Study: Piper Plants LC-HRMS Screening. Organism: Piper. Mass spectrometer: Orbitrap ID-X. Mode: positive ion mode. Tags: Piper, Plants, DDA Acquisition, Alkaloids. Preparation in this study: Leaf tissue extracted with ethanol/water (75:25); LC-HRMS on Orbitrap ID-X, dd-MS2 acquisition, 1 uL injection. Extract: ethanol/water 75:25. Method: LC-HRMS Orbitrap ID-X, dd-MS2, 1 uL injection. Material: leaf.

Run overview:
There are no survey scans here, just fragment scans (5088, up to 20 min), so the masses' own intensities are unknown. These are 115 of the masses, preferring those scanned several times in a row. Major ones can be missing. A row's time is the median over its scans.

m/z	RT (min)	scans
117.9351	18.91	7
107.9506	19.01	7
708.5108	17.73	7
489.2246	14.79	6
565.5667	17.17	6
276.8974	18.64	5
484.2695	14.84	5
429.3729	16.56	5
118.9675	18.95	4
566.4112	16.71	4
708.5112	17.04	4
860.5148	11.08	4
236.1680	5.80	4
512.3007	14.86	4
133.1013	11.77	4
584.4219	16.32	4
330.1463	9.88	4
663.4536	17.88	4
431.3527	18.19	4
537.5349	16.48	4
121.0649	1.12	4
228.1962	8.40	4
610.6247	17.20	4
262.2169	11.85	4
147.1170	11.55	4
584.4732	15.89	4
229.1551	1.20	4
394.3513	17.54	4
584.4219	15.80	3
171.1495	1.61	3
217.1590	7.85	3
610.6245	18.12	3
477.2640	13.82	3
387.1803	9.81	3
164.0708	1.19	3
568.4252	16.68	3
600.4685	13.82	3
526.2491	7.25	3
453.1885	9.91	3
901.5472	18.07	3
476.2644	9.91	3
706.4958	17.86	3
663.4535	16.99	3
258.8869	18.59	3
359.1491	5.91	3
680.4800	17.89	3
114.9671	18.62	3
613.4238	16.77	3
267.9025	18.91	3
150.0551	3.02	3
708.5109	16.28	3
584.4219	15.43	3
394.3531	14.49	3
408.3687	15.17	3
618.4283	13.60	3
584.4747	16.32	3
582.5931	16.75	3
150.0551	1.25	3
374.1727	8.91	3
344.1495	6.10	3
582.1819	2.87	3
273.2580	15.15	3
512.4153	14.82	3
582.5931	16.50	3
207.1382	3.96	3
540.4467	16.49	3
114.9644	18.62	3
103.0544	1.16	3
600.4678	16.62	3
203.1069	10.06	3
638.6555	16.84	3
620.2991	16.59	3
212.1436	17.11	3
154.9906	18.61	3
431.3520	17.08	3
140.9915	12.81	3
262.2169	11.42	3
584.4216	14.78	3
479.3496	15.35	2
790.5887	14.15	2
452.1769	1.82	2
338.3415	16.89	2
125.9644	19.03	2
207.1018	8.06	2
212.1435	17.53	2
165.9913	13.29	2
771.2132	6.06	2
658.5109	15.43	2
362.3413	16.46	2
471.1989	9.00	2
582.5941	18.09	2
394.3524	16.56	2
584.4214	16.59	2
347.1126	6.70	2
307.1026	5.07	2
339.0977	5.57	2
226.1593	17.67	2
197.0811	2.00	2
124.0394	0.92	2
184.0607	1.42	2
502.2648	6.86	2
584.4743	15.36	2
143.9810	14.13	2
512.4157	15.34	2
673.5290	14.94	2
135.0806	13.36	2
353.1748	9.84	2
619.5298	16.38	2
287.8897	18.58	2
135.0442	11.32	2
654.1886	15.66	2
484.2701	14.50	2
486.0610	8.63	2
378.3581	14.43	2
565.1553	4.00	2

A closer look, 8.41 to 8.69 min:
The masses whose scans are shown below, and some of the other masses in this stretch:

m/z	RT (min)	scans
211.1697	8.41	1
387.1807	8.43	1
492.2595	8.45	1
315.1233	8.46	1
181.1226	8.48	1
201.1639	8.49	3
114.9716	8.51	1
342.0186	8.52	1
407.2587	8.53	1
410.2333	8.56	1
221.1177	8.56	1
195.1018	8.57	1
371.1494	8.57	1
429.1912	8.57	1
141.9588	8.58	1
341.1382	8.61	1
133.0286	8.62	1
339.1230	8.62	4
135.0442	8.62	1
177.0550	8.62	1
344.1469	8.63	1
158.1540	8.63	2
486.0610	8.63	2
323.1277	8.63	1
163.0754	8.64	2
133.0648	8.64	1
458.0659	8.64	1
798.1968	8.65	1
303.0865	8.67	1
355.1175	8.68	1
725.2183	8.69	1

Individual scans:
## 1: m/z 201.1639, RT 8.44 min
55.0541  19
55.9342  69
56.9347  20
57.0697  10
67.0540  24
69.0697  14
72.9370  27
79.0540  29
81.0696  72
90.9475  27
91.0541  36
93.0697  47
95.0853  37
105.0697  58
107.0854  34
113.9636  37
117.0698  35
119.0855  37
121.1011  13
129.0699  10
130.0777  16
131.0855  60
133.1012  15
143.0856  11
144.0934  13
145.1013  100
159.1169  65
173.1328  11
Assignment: Ion formula C15H21+; adduct and structure open.
Assigned peaks: 55.0541 C4H7+ loss of C11H14; 57.0697 C4H9+ loss of C11H12; 67.0540 C5H7+ loss of C10H14; 69.0697 C5H9+ loss of C10H12; 79.0540 C6H7+ loss of C9H14; 81.0696 C6H9+ loss of C9H12; 91.0541 C7H7+ loss of C8H14; 93.0697 C7H9+ loss of C8H12; 95.0853 C7H11+ loss of C8H10; 105.0697 C8H9+ loss of C7H12; 107.0854 C8H11+ loss of C7H10; 117.0698 C9H9+ loss of C6H12; 119.0855 C9H11+ loss of C6H10; 121.1011 C9H13+ loss of C6H8; 129.0699 C10H9+ loss of C5H12; 130.0777 C10H10+•; 131.0855 C10H11+ loss of C5H10; 133.1012 C10H13+ loss of C5H8; 143.0856 C11H11+ loss of C4H10; 144.0934 C11H12+•; 145.1013 C11H13+ loss of C4H8; 159.1169 C12H15+ loss of C3H6; 173.1328 C13H17+ loss of C2H4

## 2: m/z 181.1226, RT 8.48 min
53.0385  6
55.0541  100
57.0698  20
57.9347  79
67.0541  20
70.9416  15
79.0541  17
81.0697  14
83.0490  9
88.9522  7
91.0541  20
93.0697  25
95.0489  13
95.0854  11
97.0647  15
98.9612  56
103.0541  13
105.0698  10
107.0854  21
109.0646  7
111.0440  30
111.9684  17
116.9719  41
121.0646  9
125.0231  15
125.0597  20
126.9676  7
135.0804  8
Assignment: Likely formula C11H16O2 ([M+H]+, ion C11H17O2+).
Assigned peaks: 53.0385 C4H5+ loss of C7H12O2; 55.0541 C4H7+ loss of C7H10O2; 57.0698 C4H9+ loss of C7H8O2; 67.0541 C5H7+ loss of C6H10O2; 79.0541 C6H7+ loss of C5H10O2; 81.0697 C6H9+ loss of C5H8O2; 83.0490 C5H7O+ loss of C6H10O; 91.0541 C7H7+ loss of C4H10O2; 93.0697 C7H9+ loss of C4H8O2; 95.0489 C6H7O+ loss of C5H10O; 95.0854 C7H11+ loss of C4H6O2; 97.0647 C6H9O+ loss of C5H8O; 103.0541 C8H7+; 105.0698 C8H9+ loss of C3H8O2; 107.0854 C8H11+ loss of C3H6O2; 109.0646 C7H9O+ loss of C4H8O; 111.0440 C6H7O2+ loss of C5H10; 121.0646 C8H9O+ loss of C3H8O; 125.0597 C7H9O2+ loss of C4H8; 135.0804 C9H11O+ loss of C2H6O
Chance of each structure for C11H16O2 [M+H]+: Dihydroactinidiolide, CC1(C)CCCC2(C)OC(=O)C=C12, p=0.05; 3,4-dimethyl-1-oxaspiro[4.5]dec-3-en-2-one, CC1=C(C)C2(CCCCC2)OC1=O, p=0.05; other, p=0.90

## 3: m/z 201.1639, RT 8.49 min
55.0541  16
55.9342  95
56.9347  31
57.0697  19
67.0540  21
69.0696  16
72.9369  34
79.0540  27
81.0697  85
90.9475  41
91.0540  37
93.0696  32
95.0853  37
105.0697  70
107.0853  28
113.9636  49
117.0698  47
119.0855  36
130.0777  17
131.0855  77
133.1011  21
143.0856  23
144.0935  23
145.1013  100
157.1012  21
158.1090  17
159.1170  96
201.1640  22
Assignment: Ion formula C15H21+; adduct and structure open.
Assigned peaks: 55.0541 C4H7+ loss of C11H14; 57.0697 C4H9+ loss of C11H12; 67.0540 C5H7+ loss of C10H14; 69.0696 C5H9+ loss of C10H12; 79.0540 C6H7+ loss of C9H14; 81.0697 C6H9+ loss of C9H12; 91.0540 C7H7+ loss of C8H14; 93.0696 C7H9+ loss of C8H12; 95.0853 C7H11+ loss of C8H10; 105.0697 C8H9+ loss of C7H12; 107.0853 C8H11+ loss of C7H10; 117.0698 C9H9+ loss of C6H12; 119.0855 C9H11+ loss of C6H10; 130.0777 C10H10+•; 131.0855 C10H11+ loss of C5H10; 133.1011 C10H13+ loss of C5H8; 143.0856 C11H11+ loss of C4H10; 144.0935 C11H12+•; 145.1013 C11H13+ loss of C4H8; 157.1012 C12H13+ loss of C3H8; 158.1090 C12H14+•; 159.1170 C12H15+ loss of C3H6; 201.1640 precursor

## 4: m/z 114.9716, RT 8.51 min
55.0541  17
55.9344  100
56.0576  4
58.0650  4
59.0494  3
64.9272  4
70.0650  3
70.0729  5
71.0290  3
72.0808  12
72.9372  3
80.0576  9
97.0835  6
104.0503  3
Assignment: Reads as iron adduct ion (FeC2H5NO+).

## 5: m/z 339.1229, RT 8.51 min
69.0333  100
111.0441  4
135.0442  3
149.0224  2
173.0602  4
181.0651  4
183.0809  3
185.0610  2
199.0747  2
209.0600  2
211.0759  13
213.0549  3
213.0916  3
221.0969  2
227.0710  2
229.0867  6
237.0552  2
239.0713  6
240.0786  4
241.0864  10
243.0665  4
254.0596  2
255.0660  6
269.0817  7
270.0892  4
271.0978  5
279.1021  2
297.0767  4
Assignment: Likely formula C20H18O5 ([M+H]+, ion C20H19O5+).
Assigned peaks: 69.0333 C4H5O+; 111.0441 C6H7O2+; 211.0759 C14H11O2+ loss of C6H8O3; 229.0867 C14H13O3+ loss of C6H6O2; 241.0864 C15H13O3+ loss of C5H6O2; 255.0660 C15H11O4+ loss of C5H8O

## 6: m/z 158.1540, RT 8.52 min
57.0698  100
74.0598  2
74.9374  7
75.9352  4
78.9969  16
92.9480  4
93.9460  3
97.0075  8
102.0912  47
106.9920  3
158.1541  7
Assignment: Likely formula C9H19NO ([M+H]+, ion C9H20NO+).
Assigned peaks: 57.0698 C4H9+ loss of C5H11NO; 102.0912 C5H12NO+ loss of C4H8; 158.1541 precursor
Chance of each structure for C9H19NO [M+H]+: N,N-dibutylformamide, CCCCN(C=O)CCCC, p=0.31; other, p=0.69

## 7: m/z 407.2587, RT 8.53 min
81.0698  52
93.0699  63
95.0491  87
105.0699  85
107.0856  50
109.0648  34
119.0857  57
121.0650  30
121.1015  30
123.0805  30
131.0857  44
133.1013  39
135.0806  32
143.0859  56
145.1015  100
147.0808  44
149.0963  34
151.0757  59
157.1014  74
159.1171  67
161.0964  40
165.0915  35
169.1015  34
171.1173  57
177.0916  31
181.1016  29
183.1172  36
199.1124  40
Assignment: Best ion formula, uncertain: C27H35O3+.
Assigned peaks: 81.0698 C6H9+; 93.0699 C7H9+; 95.0491 C6H7O+; 105.0699 C8H9+; 107.0856 C8H11+; 109.0648 C7H9O+; 119.0857 C9H11+; 121.0650 C8H9O+; 121.1015 C9H13+; 123.0805 C8H11O+; 131.0857 C10H11+; 133.1013 C10H13+; 135.0806 C9H11O+; 143.0859 C11H11+; 145.1015 C11H13+; 147.0808 C10H11O+; 149.0963 C10H13O+; 151.0757 C9H11O2+; 157.1014 C12H13+; 159.1171 C12H15+; 161.0964 C11H13O+; 165.0915 C10H13O2+; 169.1015 C13H13+; 171.1173 C13H15+; 177.0916 C11H13O2+; 181.1016 C14H13+; 183.1172 C14H15+; 199.1124 C14H15O+

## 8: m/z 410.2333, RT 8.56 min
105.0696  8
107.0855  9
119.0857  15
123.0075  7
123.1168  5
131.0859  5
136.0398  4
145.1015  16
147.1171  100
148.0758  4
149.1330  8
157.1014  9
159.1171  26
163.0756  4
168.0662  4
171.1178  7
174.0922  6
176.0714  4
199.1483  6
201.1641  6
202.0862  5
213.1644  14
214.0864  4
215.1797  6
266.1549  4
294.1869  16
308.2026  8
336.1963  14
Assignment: Best ion formula, uncertain: C25H32NO4+.
Assigned peaks: 105.0696 C8H9+; 107.0855 C8H11+; 119.0857 C9H11+; 123.1168 C9H15+; 131.0859 C10H11+; 136.0398 C7H6NO2+; 145.1015 C11H13+; 147.1171 C11H15+; 148.0758 C9H10NO+; 149.1330 C11H17+; 157.1014 C12H13+; 159.1171 C12H15+; 163.0756 C10H11O2+; 168.0662 C8H10NO3+; 176.0714 C10H10NO2+; 199.1483 C15H19+; 201.1641 C15H21+; 202.0862 C12H12NO2+; 213.1644 C16H21+ loss of C9H11NO4; 214.0864 C13H12NO2+ loss of C12H20O2; 215.1797 C16H23+ loss of C9H9NO4; 336.1963 C22H26NO2+ loss of C3H6O2

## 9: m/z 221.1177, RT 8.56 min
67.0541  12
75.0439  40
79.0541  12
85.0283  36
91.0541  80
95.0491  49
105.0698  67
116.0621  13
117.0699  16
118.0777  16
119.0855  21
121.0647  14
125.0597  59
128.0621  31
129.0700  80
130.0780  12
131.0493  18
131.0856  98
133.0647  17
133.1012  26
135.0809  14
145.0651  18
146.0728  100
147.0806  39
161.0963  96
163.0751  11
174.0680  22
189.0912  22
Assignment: Ion formula C13H17O3+; adduct and structure open.
Assigned peaks: 67.0541 C5H7+ loss of C8H10O3; 75.0439 C3H7O2+ loss of C10H10O; 79.0541 C6H7+ loss of C7H10O3; 85.0283 C4H5O2+ loss of C9H12O; 91.0541 C7H7+ loss of C6H10O3; 95.0491 C6H7O+ loss of C7H10O2; 105.0698 C8H9+ loss of C5H8O3; 116.0621 C9H8+•; 117.0699 C9H9+ loss of C4H8O3; 118.0777 C9H10+•; 119.0855 C9H11+ loss of C4H6O3; 121.0647 C8H9O+ loss of C5H8O2; 125.0597 C7H9O2+ loss of C6H8O; 128.0621 C10H8+•; 129.0700 C10H9+ loss of C3H8O3; 130.0780 C10H10+•; 131.0493 C9H7O+ loss of C4H10O2; 131.0856 C10H11+ loss of C3H6O3; 133.0647 C9H9O+ loss of C4H8O2; 133.1012 C10H13+ loss of C3H4O3; 135.0809 C9H11O+ loss of C4H6O2; 145.0651 C10H9O+ loss of C3H8O2; 146.0728 C10H10O+•; 147.0806 C10H11O+ loss of C3H6O2; 161.0963 C11H13O+ loss of C2H4O2; 163.0751 C10H11O2+ loss of C3H6O; 174.0680 C11H10O2+•; 189.0912 C12H13O2+ loss of CH4O

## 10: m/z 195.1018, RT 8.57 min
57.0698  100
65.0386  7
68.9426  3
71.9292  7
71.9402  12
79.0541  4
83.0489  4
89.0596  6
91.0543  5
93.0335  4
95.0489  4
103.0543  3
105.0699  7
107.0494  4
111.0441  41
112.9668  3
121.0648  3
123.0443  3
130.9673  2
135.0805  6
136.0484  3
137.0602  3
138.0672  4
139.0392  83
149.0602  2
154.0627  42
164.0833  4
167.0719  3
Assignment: Likely formula C11H14O3 ([M+H]+, ion C11H15O3+).
Assigned peaks: 57.0698 C4H9+ loss of C7H6O3; 65.0386 C5H5+ loss of C6H10O3; 79.0541 C6H7+ loss of C5H8O3; 91.0543 C7H7+ loss of C4H8O3; 93.0335 C6H5O+ loss of C5H10O2; 105.0699 C8H9+ loss of C3H6O3; 107.0494 C7H7O+ loss of C4H8O2; 111.0441 C6H7O2+ loss of C5H8O; 135.0805 C9H11O+ loss of C2H4O2; 139.0392 C7H7O3+ loss of C4H8; 154.0627 C8H10O3+•

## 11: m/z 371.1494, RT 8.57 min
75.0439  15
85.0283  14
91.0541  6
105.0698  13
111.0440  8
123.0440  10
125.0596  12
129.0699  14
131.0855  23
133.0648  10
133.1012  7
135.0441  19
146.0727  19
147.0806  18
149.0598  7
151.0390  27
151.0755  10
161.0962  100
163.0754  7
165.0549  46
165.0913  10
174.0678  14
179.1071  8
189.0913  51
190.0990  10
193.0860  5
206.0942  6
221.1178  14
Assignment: Ion formula C21H23O6+; adduct and structure open.
Assigned peaks: 75.0439 C3H7O2+; 85.0283 C4H5O2+; 91.0541 C7H7+; 105.0698 C8H9+; 111.0440 C6H7O2+; 123.0440 C7H7O2+; 125.0596 C7H9O2+; 129.0699 C10H9+; 131.0855 C10H11+; 133.0648 C9H9O+; 133.1012 C10H13+; 135.0441 C8H7O2+; 146.0727 C10H10O+•; 147.0806 C10H11O+; 149.0598 C9H9O2+; 151.0390 C8H7O3+; 151.0755 C9H11O2+; 161.0962 C11H13O+; 163.0754 C10H11O2+; 165.0549 C9H9O3+; 165.0913 C10H13O2+; 174.0678 C11H10O2+•; 179.1071 C11H15O2+ loss of C10H8O4; 189.0913 C12H13O2+ loss of C9H10O4; 193.0860 C11H13O3+ loss of C10H10O3; 221.1178 C13H17O3+ loss of C8H6O3

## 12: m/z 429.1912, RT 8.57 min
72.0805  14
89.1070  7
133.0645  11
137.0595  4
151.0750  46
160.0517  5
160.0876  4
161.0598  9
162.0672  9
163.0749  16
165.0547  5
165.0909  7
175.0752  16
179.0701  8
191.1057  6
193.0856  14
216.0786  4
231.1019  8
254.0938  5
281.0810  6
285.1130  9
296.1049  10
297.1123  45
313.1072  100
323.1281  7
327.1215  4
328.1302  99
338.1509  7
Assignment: Best ion formula, uncertain: C24H29O7+.
Assigned peaks: 133.0645 C9H9O+; 137.0595 C8H9O2+; 151.0750 C9H11O2+; 161.0598 C10H9O2+; 163.0749 C10H11O2+; 165.0547 C9H9O3+; 165.0909 C10H13O2+; 175.0752 C11H11O2+; 179.0701 C10H11O3+; 191.1057 C12H15O2+; 193.0856 C11H13O3+; 231.1019 C14H15O3+ loss of C10H14O4; 281.0810 C17H13O4+ loss of C7H16O3; 297.1123 C18H17O4+ loss of C6H12O3; 313.1072 C18H17O5+ loss of C6H12O2; 323.1281 C20H19O4+ loss of C4H10O3; 327.1215 C19H19O5+ loss of C5H10O2; 328.1302 C19H20O5+•

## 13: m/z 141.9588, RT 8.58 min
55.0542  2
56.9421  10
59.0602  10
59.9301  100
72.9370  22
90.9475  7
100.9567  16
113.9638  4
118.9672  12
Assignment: Reads as inorganic or metal-containing ion.

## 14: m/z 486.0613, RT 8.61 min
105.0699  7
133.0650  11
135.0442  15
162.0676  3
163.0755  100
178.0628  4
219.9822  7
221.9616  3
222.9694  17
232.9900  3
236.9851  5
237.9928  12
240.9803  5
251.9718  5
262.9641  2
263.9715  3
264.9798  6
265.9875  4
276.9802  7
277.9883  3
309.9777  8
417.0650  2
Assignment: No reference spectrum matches. Candidate ion formulas, none certain: C21H16N3O9S+ 0.17. Fragments with one fitting formula: 105.0699 C8H9+.

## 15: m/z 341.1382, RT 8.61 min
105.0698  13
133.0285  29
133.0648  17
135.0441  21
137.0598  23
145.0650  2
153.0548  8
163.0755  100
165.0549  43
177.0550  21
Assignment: Ion formula C20H21O5+; adduct and structure open.
Assigned peaks: 105.0698 C8H9+; 133.0285 C8H5O2+; 133.0648 C9H9O+; 135.0441 C8H7O2+; 137.0598 C8H9O2+; 153.0548 C8H9O3+ loss of C12H12O2; 163.0755 C10H11O2+ loss of C10H10O3; 165.0549 C9H9O3+ loss of C11H12O2; 177.0550 C10H9O3+ loss of C10H12O2

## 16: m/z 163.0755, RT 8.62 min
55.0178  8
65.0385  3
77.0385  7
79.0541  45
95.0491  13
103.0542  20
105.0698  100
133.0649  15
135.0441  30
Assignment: Ion formula C10H11O2+; adduct and structure open.
Assigned peaks: 55.0178 C3H3O+ loss of C7H8O; 77.0385 C6H5+ loss of C4H6O2; 79.0541 C6H7+ loss of C4H4O2; 95.0491 C6H7O+ loss of C4H4O; 103.0542 C8H7+ loss of C2H4O2; 105.0698 C8H9+ loss of C2H2O2; 133.0649 C9H9O+ loss of CH2O; 135.0441 C8H7O2+ loss of C2H4

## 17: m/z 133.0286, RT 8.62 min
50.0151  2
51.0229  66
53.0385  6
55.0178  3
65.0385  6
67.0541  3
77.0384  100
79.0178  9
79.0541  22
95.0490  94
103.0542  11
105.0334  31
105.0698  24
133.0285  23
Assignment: Ion formula C8H5O2+; adduct and structure open.
Assigned peaks: 51.0229 C4H3+ loss of C4H2O2; 77.0384 C6H5+ loss of C2O2; 79.0178 C5H3O+ loss of C3H2O; 105.0334 C7H5O+ loss of CO; 133.0285 precursor
Chance of each structure: bicyclo[4.2.0]octa-1(6),3,7-triene-2,5-dione, O=c1ccc(=O)c2ccc1=2 as [M+H]+, p=0.15; pentalene-1,6-dione, O=c1ccc2ccc(=O)c1=2 as [M+H]+, p=0.13; 2-carboxybenzaldehyde, O=Cc1ccccc1C(=O)O as [M+H-H2O]+, p=0.04; pentalene-1,4-dione, O=c1ccc2c(=O)ccc1=2 as [M+H]+, p=0.03; other, p=0.65

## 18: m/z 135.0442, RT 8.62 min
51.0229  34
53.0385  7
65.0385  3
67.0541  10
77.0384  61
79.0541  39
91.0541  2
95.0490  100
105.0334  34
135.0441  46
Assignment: Ion formula C8H7O2+; adduct and structure open.
Assigned peaks: 51.0229 C4H3+ loss of C4H4O2; 53.0385 C4H5+ loss of C4H2O2; 77.0384 C6H5+ loss of C2H2O2; 79.0541 C6H7+ loss of C2O2; 105.0334 C7H5O+ loss of CH2O; 135.0441 precursor

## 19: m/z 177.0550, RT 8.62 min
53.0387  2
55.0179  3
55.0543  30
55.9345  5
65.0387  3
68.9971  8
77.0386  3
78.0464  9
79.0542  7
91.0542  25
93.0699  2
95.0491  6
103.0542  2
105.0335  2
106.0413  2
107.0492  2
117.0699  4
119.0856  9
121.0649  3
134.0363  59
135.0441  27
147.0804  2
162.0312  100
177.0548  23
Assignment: Ion formula C10H9O3+; adduct and structure open. May be an in-source fragment.
Assigned peaks: 68.9971 C3HO2+ loss of C7H8O; 79.0542 C6H7+ loss of C4H2O3; 91.0542 C7H7+ loss of C3H2O3; 95.0491 C6H7O+ loss of C4H2O2; 134.0363 C8H6O2+•; 135.0441 C8H7O2+ loss of C2H2O; 162.0312 C9H6O3+•; 177.0548 precursor

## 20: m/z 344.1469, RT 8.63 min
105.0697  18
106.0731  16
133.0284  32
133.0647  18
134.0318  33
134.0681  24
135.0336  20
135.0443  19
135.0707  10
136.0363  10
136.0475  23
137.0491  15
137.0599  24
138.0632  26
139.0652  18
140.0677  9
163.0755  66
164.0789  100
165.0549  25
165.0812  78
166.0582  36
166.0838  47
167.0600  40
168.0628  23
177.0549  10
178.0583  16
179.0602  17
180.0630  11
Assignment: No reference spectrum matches. No formula scored well. Fragments with one fitting formula: 137.0599 C8H9O2+, 105.0697 C8H9+.

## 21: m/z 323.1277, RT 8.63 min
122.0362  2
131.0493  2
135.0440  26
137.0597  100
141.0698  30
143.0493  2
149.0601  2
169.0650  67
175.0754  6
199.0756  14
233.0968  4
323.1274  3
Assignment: Ion formula C20H19O4+; adduct and structure open.
Assigned peaks: 135.0440 C8H7O2+ loss of C12H12O2; 137.0597 C8H9O2+ loss of C12H10O2; 141.0698 C11H9+ loss of C9H10O4; 169.0650 C12H9O+ loss of C8H10O3; 175.0754 C11H11O2+ loss of C9H8O2; 199.0756 C13H11O2+ loss of C7H8O2; 323.1274 precursor

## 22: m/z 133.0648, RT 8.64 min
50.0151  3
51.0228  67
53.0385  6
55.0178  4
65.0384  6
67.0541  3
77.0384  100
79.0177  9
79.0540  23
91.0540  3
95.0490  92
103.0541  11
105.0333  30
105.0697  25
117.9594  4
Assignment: Ion formula C9H9O+; adduct and structure open.
Assigned peaks: 51.0228 C4H3+ loss of C5H6O; 53.0385 C4H5+ loss of C5H4O; 65.0384 C5H5+ loss of C4H4O; 77.0384 C6H5+ loss of C3H4O; 79.0177 C5H3O+ loss of C4H6; 79.0540 C6H7+ loss of C3H2O; 95.0490 C6H7O+ loss of C3H2; 103.0541 C8H7+ loss of CH2O; 105.0333 C7H5O+ loss of C2H4; 105.0697 C8H9+ loss of CO

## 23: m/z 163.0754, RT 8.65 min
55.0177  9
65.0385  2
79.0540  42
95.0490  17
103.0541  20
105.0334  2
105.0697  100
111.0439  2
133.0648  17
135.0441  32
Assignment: Ion formula C10H11O2+; adduct and structure open.
Assigned peaks: 55.0177 C3H3O+ loss of C7H8O; 79.0540 C6H7+ loss of C4H4O2; 95.0490 C6H7O+ loss of C4H4O; 103.0541 C8H7+ loss of C2H4O2; 105.0697 C8H9+ loss of C2H2O2; 133.0648 C9H9O+ loss of CH2O; 135.0441 C8H7O2+ loss of C2H4

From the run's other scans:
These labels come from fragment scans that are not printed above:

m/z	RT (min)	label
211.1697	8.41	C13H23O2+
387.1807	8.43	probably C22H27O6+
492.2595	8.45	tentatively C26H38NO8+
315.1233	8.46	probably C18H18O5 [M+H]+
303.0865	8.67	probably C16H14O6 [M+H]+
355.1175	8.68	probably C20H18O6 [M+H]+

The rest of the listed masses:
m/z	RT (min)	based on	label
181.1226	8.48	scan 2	probably C11H16O2 [M+H]+
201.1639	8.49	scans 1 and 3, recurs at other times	C15H21+ (perhaps background, or a peak's tail)
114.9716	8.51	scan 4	probably an iron adduct ion
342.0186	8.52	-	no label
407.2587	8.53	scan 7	tentatively C27H35O3+
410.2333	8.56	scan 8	tentatively C25H32NO4+
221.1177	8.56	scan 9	C13H17O3+
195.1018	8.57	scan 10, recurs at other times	probably C11H14O3 [M+H]+ (perhaps background, or a peak's tail)
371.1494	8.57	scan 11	C21H23O6+
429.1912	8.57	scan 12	tentatively C24H29O7+
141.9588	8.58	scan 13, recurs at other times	probably an inorganic or metal-containing ion (perhaps background, or a peak's tail)
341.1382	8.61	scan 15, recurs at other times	C20H21O5+ (perhaps background, or a peak's tail)
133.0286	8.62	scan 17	C8H5O2+
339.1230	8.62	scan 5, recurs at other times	probably C20H18O5 [M+H]+ (perhaps background, or a peak's tail)
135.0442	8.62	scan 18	C8H7O2+
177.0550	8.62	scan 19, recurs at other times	C10H9O3+ (perhaps background, or a peak's tail)
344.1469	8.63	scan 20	no label
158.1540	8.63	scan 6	probably C9H19NO [M+H]+
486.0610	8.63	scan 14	no label
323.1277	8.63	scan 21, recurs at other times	C20H19O4+ (perhaps background, or a peak's tail)
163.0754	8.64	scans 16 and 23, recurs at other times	C10H11O2+ (perhaps background, or a peak's tail)
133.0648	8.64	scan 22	C9H9O+
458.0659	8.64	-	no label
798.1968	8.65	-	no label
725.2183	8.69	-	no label